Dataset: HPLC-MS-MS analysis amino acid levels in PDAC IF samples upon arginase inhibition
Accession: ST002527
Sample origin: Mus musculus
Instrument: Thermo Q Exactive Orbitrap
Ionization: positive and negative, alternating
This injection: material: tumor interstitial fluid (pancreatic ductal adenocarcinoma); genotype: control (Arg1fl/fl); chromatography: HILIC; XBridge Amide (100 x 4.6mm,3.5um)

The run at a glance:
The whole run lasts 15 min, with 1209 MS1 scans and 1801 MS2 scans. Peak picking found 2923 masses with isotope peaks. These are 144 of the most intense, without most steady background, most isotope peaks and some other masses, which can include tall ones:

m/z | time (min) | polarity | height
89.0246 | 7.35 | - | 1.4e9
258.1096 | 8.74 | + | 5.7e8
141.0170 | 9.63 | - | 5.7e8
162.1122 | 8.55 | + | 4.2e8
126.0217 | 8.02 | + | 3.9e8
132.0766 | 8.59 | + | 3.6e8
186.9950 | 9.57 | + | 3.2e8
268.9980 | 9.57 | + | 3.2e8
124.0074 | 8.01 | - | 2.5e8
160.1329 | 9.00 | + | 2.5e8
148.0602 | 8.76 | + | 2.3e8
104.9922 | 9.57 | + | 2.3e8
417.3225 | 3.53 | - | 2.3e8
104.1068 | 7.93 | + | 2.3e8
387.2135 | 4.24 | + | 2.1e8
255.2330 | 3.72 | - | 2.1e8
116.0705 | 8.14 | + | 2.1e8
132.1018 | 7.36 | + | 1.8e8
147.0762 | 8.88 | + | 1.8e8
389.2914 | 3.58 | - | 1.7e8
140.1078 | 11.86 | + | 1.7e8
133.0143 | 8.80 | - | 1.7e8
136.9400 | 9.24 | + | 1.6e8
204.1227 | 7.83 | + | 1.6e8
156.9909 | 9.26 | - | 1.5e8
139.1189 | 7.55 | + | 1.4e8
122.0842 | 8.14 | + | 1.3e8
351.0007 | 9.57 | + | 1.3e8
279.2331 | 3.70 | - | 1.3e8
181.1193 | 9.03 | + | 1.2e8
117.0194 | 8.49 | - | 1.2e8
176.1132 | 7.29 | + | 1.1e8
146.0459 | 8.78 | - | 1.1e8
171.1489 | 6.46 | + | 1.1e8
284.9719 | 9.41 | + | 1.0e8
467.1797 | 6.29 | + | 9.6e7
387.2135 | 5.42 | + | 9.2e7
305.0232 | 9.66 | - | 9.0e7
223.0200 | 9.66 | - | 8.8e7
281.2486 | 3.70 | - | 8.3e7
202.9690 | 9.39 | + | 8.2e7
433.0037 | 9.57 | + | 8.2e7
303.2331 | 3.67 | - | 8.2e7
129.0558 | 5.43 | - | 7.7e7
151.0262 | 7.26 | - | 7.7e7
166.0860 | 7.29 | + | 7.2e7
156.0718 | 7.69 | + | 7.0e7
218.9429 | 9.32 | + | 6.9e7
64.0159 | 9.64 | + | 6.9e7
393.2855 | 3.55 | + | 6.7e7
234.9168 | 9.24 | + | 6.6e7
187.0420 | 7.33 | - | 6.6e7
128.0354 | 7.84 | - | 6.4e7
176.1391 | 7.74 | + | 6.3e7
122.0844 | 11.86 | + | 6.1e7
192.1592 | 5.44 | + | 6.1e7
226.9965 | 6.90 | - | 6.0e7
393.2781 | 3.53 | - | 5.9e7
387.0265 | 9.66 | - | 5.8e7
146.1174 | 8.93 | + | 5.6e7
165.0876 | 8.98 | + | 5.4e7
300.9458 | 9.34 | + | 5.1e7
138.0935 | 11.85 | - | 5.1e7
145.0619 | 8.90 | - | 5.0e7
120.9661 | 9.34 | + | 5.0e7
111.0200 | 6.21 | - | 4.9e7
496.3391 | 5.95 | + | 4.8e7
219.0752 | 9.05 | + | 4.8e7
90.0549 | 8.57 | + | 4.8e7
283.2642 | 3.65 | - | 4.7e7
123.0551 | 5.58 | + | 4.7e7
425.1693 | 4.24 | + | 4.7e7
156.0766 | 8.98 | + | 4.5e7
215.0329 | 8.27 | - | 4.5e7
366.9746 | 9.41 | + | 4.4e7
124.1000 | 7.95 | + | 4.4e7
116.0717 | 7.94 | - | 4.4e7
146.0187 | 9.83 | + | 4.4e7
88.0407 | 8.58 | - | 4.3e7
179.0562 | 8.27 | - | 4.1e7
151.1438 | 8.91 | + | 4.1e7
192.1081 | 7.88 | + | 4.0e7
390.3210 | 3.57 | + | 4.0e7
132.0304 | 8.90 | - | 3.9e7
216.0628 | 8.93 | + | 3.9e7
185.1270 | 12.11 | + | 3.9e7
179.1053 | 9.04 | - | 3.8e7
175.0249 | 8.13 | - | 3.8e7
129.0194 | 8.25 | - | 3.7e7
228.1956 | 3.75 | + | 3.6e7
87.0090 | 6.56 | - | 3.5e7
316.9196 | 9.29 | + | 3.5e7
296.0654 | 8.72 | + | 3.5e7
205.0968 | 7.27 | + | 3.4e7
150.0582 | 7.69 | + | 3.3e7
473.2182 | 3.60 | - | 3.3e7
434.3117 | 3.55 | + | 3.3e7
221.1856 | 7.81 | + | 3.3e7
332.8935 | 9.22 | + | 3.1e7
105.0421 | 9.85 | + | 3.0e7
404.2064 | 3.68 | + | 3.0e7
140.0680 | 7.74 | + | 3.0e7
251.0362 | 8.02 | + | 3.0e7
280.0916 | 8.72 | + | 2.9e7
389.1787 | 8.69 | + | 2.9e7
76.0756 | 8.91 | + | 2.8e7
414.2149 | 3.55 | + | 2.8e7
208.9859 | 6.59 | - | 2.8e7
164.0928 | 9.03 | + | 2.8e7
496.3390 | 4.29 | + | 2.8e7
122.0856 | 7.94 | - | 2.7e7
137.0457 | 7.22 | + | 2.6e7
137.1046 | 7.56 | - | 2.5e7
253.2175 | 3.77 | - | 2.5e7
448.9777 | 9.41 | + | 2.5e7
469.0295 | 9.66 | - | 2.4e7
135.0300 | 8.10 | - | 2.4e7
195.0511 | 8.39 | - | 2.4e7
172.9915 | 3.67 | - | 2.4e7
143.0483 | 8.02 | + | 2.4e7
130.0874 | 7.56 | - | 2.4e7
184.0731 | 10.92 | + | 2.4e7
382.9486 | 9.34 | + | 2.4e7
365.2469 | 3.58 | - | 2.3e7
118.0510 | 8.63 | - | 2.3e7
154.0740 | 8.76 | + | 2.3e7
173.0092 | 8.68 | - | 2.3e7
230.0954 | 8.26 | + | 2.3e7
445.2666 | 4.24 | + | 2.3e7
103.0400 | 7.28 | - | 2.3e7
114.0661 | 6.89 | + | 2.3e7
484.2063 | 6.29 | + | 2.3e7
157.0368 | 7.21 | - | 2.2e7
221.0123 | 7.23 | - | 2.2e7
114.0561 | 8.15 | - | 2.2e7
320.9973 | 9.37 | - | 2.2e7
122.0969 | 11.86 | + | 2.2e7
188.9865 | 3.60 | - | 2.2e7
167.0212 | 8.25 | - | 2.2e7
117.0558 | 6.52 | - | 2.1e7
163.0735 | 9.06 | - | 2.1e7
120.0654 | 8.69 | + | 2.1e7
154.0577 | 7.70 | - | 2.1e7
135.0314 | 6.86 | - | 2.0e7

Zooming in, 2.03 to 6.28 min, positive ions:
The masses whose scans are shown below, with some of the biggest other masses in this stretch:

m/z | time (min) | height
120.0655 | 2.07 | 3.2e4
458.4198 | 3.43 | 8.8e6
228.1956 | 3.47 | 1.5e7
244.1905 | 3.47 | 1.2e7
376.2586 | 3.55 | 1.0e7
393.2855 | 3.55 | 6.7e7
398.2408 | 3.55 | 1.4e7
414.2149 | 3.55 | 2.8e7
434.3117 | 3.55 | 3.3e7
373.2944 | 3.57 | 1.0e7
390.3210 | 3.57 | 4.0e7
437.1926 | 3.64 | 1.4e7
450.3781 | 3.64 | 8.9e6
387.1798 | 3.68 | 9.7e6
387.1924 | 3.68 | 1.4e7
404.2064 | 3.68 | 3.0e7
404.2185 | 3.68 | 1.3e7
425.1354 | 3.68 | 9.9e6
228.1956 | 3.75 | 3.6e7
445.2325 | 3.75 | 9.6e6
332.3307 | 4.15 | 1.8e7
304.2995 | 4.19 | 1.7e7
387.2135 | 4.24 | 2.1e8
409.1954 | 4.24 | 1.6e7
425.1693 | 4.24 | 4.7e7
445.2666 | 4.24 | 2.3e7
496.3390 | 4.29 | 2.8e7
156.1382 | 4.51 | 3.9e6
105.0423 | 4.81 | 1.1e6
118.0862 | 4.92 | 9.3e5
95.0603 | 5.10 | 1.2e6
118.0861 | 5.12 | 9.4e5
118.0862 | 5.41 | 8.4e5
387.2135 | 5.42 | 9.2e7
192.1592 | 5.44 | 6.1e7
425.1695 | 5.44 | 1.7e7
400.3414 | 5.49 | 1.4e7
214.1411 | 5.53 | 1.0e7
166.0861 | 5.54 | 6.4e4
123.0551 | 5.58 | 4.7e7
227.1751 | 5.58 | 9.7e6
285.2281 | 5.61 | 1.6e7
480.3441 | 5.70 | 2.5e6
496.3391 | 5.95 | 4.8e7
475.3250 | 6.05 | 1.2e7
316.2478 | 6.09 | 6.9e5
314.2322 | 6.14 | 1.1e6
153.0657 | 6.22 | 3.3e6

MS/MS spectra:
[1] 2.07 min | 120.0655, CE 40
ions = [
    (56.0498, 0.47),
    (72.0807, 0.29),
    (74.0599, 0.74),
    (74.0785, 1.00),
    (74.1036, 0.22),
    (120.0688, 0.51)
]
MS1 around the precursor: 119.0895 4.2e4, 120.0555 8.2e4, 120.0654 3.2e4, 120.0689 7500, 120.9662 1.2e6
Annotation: Mass differences fit CH2O2 to 74.0599, CH2O2 + H2O to 56.0498. Small ions: 74.0599 C3H8NO+, 72.0807 C4H10N+, 56.0498 C3H6N+. The spectrum may be mixed.

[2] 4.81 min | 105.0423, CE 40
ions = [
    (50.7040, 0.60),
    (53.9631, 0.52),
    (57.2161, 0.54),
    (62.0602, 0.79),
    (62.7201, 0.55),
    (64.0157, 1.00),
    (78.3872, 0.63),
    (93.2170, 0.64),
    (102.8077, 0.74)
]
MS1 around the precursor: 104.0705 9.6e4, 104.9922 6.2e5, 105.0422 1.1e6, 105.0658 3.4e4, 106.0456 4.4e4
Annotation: Tentative composition C4H6N2Na+. Some main peaks are unassigned, so the spectrum may be mixed.

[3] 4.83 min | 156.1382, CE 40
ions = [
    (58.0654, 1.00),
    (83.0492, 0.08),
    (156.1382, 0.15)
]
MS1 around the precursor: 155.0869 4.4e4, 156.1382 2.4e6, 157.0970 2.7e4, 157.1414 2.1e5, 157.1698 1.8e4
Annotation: The ion is C9H18NO+. Likely class: Piperidines. Possibly formed in the source.
Assigned peaks:
  58.0654: C3H8N+ loss of C6H10O
  83.0492: C5H7O+ loss of C4H11N
  156.1382: precursor

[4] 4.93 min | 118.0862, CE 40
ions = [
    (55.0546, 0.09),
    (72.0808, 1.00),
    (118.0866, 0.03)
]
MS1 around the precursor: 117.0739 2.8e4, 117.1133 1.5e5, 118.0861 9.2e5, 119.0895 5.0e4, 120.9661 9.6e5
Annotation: The ion is C5H12NO2+. Likely class: Carboxylic acids and derivatives.
Assigned peaks:
  55.0546: C4H7+ loss of CH5NO2
  72.0808: C4H10N+ loss of CH2O2
  118.0866: precursor

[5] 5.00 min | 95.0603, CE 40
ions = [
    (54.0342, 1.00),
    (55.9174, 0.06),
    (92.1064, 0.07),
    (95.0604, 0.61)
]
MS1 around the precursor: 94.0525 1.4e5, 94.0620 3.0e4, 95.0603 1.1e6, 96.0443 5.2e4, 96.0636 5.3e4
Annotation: The ion is C5H7N2+.
Assigned peaks:
  54.0342: C3H4N+ loss of C2H3N
  95.0604: precursor

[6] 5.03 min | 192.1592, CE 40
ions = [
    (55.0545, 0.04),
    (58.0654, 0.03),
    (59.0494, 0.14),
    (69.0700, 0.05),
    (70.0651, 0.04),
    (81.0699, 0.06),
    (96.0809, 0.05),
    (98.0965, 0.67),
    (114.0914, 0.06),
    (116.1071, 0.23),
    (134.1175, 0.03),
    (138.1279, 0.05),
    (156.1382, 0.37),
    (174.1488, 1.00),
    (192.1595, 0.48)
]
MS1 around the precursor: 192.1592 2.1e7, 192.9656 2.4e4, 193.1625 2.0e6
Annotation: [M+H]+, C9H21NO3, CC(O)CN(CC(C)O)CC(C)O, Triisopropanolamine [level 2].
Assigned peaks:
  59.0494: C3H7O+ loss of C6H15NO2
  81.0699: C6H9+
  96.0809: C6H10N+
  98.0965: C6H12N+
  114.0914: C6H12NO+
  116.1071: C6H14NO+ loss of C3H8O2
  138.1279: C9H16N+ loss of 3 H2O
  156.1382: C9H18NO+ loss of 2 H2O
  174.1488: C9H20NO2+ loss of H2O
  192.1595: precursor

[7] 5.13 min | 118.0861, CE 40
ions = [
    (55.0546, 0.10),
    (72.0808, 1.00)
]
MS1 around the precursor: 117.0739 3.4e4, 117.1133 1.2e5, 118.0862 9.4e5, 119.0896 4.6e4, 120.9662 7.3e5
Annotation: The ion is C5H12NO2+. Likely class: Carboxylic acids and derivatives.
Assigned peaks:
  55.0546: C4H7+ loss of CH5NO2
  72.0808: C4H10N+ loss of CH2O2

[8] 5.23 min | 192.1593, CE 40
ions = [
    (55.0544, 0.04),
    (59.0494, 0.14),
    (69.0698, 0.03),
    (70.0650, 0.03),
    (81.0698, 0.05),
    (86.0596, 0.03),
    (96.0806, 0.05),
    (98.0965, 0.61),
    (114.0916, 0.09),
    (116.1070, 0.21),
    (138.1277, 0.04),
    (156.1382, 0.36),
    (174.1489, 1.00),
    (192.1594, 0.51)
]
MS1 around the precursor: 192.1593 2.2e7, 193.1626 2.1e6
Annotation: [M+H]+, C9H21NO3, CC(O)CN(CC(C)O)CC(C)O, Triisopropanolamine [level 2].
Assigned peaks:
  59.0494: C3H7O+ loss of C6H15NO2
  81.0698: C6H9+
  96.0806: C6H10N+
  98.0965: C6H12N+
  114.0916: C6H12NO+
  116.1070: C6H14NO+ loss of C3H8O2
  138.1277: C9H16N+ loss of 3 H2O
  156.1382: C9H18NO+ loss of 2 H2O
  174.1489: C9H20NO2+ loss of H2O
  192.1594: precursor

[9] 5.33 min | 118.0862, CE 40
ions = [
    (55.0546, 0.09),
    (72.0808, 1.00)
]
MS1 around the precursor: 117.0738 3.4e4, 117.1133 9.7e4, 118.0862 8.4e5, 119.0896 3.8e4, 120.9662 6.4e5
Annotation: The ion is C5H12NO2+. Likely class: Carboxylic acids and derivatives.
Assigned peaks:
  55.0546: C4H7+ loss of CH5NO2
  72.0808: C4H10N+ loss of CH2O2

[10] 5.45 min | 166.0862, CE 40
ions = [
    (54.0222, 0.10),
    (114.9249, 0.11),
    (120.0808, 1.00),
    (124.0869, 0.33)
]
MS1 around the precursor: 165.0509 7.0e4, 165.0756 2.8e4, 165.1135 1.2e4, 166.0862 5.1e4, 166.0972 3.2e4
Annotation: Ion C9H12NO2+, likely [M+H]+ of C9H11NO2; structure open.
Structure candidates for C9H11NO2 [M+H]+, most likely first:
  Phenylalanine, NC(Cc1ccccc1)C(=O)O (0.27)
  something else (0.73)
Assigned peaks:
  120.0808: C8H10N+ loss of CH2O2

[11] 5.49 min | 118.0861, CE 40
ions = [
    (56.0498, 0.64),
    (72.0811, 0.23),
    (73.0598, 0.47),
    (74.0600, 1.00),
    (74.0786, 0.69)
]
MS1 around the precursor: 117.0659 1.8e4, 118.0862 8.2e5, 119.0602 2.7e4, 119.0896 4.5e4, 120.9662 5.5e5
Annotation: The ion is C5H12NO2+.
Assigned peaks:
  56.0498: C3H6N+ loss of C2H6O2
  72.0811: C4H10N+ loss of CH2O2
  74.0600: C3H8NO+ loss of C2H4O

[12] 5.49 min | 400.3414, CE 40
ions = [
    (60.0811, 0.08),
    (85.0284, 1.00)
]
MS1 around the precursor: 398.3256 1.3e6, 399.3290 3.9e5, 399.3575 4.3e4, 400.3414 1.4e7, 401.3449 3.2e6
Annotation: The ion is C23H46NO4+.
Assigned peaks:
  60.0811: C3H10N+
  85.0284: C4H5O2+

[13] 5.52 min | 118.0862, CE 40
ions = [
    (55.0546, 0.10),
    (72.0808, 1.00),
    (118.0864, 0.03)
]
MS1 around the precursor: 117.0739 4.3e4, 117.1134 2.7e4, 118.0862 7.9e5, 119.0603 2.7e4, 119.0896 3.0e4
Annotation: The ion is C5H12NO2+. Likely class: Carboxylic acids and derivatives.
Assigned peaks:
  55.0546: C4H7+ loss of CH5NO2
  72.0808: C4H10N+ loss of CH2O2
  118.0864: precursor

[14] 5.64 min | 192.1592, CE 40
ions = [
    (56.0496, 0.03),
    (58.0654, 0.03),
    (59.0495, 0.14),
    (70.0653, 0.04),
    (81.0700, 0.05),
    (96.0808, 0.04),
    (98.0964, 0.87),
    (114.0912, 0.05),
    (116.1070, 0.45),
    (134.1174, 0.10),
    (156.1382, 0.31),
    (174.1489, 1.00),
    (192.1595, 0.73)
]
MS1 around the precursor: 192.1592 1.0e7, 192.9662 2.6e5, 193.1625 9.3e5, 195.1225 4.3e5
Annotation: [M+H]+, C9H21NO3, CC(O)CN(CC(C)O)CC(C)O, Triisopropanolamine [level 2].
Assigned peaks:
  59.0495: C3H7O+ loss of C6H15NO2
  81.0700: C6H9+
  96.0808: C6H10N+
  98.0964: C6H12N+
  114.0912: C6H12NO+
  116.1070: C6H14NO+ loss of C3H8O2
  156.1382: C9H18NO+ loss of 2 H2O
  174.1489: C9H20NO2+ loss of H2O
  192.1595: precursor

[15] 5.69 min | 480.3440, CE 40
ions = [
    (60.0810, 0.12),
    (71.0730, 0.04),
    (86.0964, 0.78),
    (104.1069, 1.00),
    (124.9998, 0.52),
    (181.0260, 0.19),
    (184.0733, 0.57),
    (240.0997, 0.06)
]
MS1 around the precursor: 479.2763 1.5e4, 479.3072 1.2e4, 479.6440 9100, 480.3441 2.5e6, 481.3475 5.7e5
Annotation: The ion is C24H51NO6P+. Likely class: Glycerophospholipids.
Assigned peaks:
  60.0810: C3H10N+
  86.0964: C5H12N+
  104.1069: C5H14NO+
  124.9998: C2H6O4P+
  181.0260: C5H10O5P+
  184.0733: C5H15NO4P+
  240.0997: C8H19NO5P+

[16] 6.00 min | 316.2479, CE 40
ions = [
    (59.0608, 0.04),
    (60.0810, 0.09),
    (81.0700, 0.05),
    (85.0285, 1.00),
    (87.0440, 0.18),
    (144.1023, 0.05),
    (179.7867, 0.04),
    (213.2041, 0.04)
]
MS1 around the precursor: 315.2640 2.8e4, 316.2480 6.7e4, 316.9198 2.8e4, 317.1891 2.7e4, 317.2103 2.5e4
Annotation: The ion is C17H34NO4+. Likely class: Fatty Acyls.
Assigned peaks:
  60.0810: C3H10N+
  81.0700: C6H9+
  85.0285: C4H5O2+
  87.0440: C4H7O2+
  144.1023: C7H14NO2+ loss of C10H20O2

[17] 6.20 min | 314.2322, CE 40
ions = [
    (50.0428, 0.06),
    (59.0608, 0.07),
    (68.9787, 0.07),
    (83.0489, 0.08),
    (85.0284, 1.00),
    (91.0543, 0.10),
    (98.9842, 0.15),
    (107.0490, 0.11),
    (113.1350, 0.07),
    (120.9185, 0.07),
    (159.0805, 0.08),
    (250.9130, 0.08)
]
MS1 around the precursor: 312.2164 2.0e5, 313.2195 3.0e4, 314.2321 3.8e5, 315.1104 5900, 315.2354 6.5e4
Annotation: The ion is C17H32NO4+. Likely class: Fatty Acyls.
Assigned peaks:
  83.0489: C5H7O+
  85.0284: C4H5O2+
  91.0543: C7H7+
  107.0490: C7H7O+
  159.0805: C11H11O+

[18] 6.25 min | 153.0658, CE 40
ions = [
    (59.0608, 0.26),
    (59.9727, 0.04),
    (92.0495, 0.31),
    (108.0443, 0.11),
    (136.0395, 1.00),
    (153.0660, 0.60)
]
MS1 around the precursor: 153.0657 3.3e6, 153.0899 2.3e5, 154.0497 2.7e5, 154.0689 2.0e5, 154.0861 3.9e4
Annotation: Ion C7H9N2O2+, likely [M+H]+ of C7H8N2O2; structure open.
Structure candidates for C7H8N2O2 [M+H]+, most likely first:
  N1-Methyl-4-pyridone-3-carboxamide, Cn1ccc(=O)c(C(N)=O)c1 (0.48)
  something else (0.52)
Assigned peaks:
  92.0495: C6H6N+ loss of CH3NO2
  108.0443: C6H6NO+ loss of CH3NO
  136.0395: C7H6NO2+ loss of NH3
  153.0660: precursor

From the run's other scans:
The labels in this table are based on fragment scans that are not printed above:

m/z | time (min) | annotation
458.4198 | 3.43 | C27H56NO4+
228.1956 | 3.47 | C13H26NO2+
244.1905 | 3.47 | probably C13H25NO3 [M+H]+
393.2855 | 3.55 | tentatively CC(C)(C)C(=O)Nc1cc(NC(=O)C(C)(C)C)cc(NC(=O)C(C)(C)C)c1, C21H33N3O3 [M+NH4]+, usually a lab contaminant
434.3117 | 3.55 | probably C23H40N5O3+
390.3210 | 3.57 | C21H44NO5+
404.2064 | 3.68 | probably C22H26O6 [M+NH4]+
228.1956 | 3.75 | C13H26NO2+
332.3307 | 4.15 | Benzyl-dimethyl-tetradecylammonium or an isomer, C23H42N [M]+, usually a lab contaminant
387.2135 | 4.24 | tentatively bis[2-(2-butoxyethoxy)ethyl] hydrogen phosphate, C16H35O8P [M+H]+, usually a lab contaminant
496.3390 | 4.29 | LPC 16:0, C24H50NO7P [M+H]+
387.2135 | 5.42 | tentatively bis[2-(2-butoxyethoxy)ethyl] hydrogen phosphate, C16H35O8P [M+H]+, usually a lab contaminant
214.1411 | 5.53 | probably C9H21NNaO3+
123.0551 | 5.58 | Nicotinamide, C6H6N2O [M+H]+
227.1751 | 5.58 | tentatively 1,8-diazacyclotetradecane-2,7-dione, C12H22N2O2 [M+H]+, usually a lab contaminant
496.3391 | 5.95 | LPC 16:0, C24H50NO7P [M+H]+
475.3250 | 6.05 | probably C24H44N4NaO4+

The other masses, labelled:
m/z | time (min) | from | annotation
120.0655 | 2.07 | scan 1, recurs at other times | unassigned (perhaps background, or a peak's tail)
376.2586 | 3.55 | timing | probably [M+H]+ of the molecule that gives 393.2855 (C21H33N3O3), usually a lab contaminant
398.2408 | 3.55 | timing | probably [M+Na]+ of the molecule that gives 393.2855 (C21H33N3O3), usually a lab contaminant
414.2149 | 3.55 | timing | probably [M+K]+ of the molecule that gives 393.2855 (C21H33N3O3), usually a lab contaminant
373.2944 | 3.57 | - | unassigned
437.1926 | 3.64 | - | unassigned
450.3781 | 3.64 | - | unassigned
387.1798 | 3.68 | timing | probably [M+H]+ of the molecule that gives 404.2064 (C22H26O6)
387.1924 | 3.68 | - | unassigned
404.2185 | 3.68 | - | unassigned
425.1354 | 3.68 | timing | probably [M+K]+ of the molecule that gives 404.2064 (C22H26O6)
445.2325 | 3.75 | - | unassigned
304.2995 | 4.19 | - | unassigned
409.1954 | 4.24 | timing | probably [M+Na]+ of the molecule that gives 387.2135 (C16H35O8P), usually a lab contaminant
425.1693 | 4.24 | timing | probably [M+K]+ of the molecule that gives 387.2135 (C16H35O8P), usually a lab contaminant
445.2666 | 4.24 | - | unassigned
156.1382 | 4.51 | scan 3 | C9H18NO+
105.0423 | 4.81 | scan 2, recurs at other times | tentatively C4H6N2Na+ (the spectrum may be mixed) (perhaps background, or a peak's tail)
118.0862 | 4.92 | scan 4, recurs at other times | C5H12NO2+ (perhaps background, or a peak's tail)
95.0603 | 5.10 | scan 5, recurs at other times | C5H7N2+ (perhaps background, or a peak's tail)
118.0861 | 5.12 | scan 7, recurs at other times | C5H12NO2+ (perhaps background, or a peak's tail)
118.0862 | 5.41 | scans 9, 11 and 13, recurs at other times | C5H12NO2+ (perhaps background, or a peak's tail)
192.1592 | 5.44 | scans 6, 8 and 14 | putatively Triisopropanolamine, C9H21NO3 [M+H]+, usually a lab contaminant
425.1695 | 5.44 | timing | probably [M+K]+ of the molecule that gives 387.2135 (C16H35O8P), usually a lab contaminant
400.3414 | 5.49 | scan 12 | C23H46NO4+
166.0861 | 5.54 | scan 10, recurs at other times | probably C9H11NO2 [M+H]+ (perhaps background, or a peak's tail)
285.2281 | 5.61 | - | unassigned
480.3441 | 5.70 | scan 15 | C24H51NO6P+
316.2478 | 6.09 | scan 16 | C17H34NO4+
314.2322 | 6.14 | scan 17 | C17H32NO4+
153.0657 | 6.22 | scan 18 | probably C7H8N2O2 [M+H]+

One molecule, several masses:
- At 3.55 min, 4 masses probably come from one molecule, tentatively CC(C)(C)C(=O)Nc1cc(NC(=O)C(C)(C)C)cc(NC(=O)C(C)(C)C)c1 (C21H33N3O3), usually a lab contaminant: 393.2855 [M+NH4]+, 376.2586 [M+H]+, 398.2408 [M+Na]+ and 414.2149 [M+K]+.
- At 3.68 min, 3 masses probably come from one molecule, C22H26O6: 404.2064 [M+NH4]+, 387.1798 [M+H]+ and 425.1354 [M+K]+.
- At 4.24 min, 3 masses probably come from one molecule, tentatively bis[2-(2-butoxyethoxy)ethyl] hydrogen phosphate (C16H35O8P), usually a lab contaminant: 387.2135 [M+H]+, 409.1954 [M+Na]+ and 425.1693 [M+K]+.
- At 5.42 min, 2 masses probably come from one molecule, tentatively bis[2-(2-butoxyethoxy)ethyl] hydrogen phosphate (C16H35O8P), usually a lab contaminant: 387.2135 [M+H]+ and 425.1695 [M+K]+.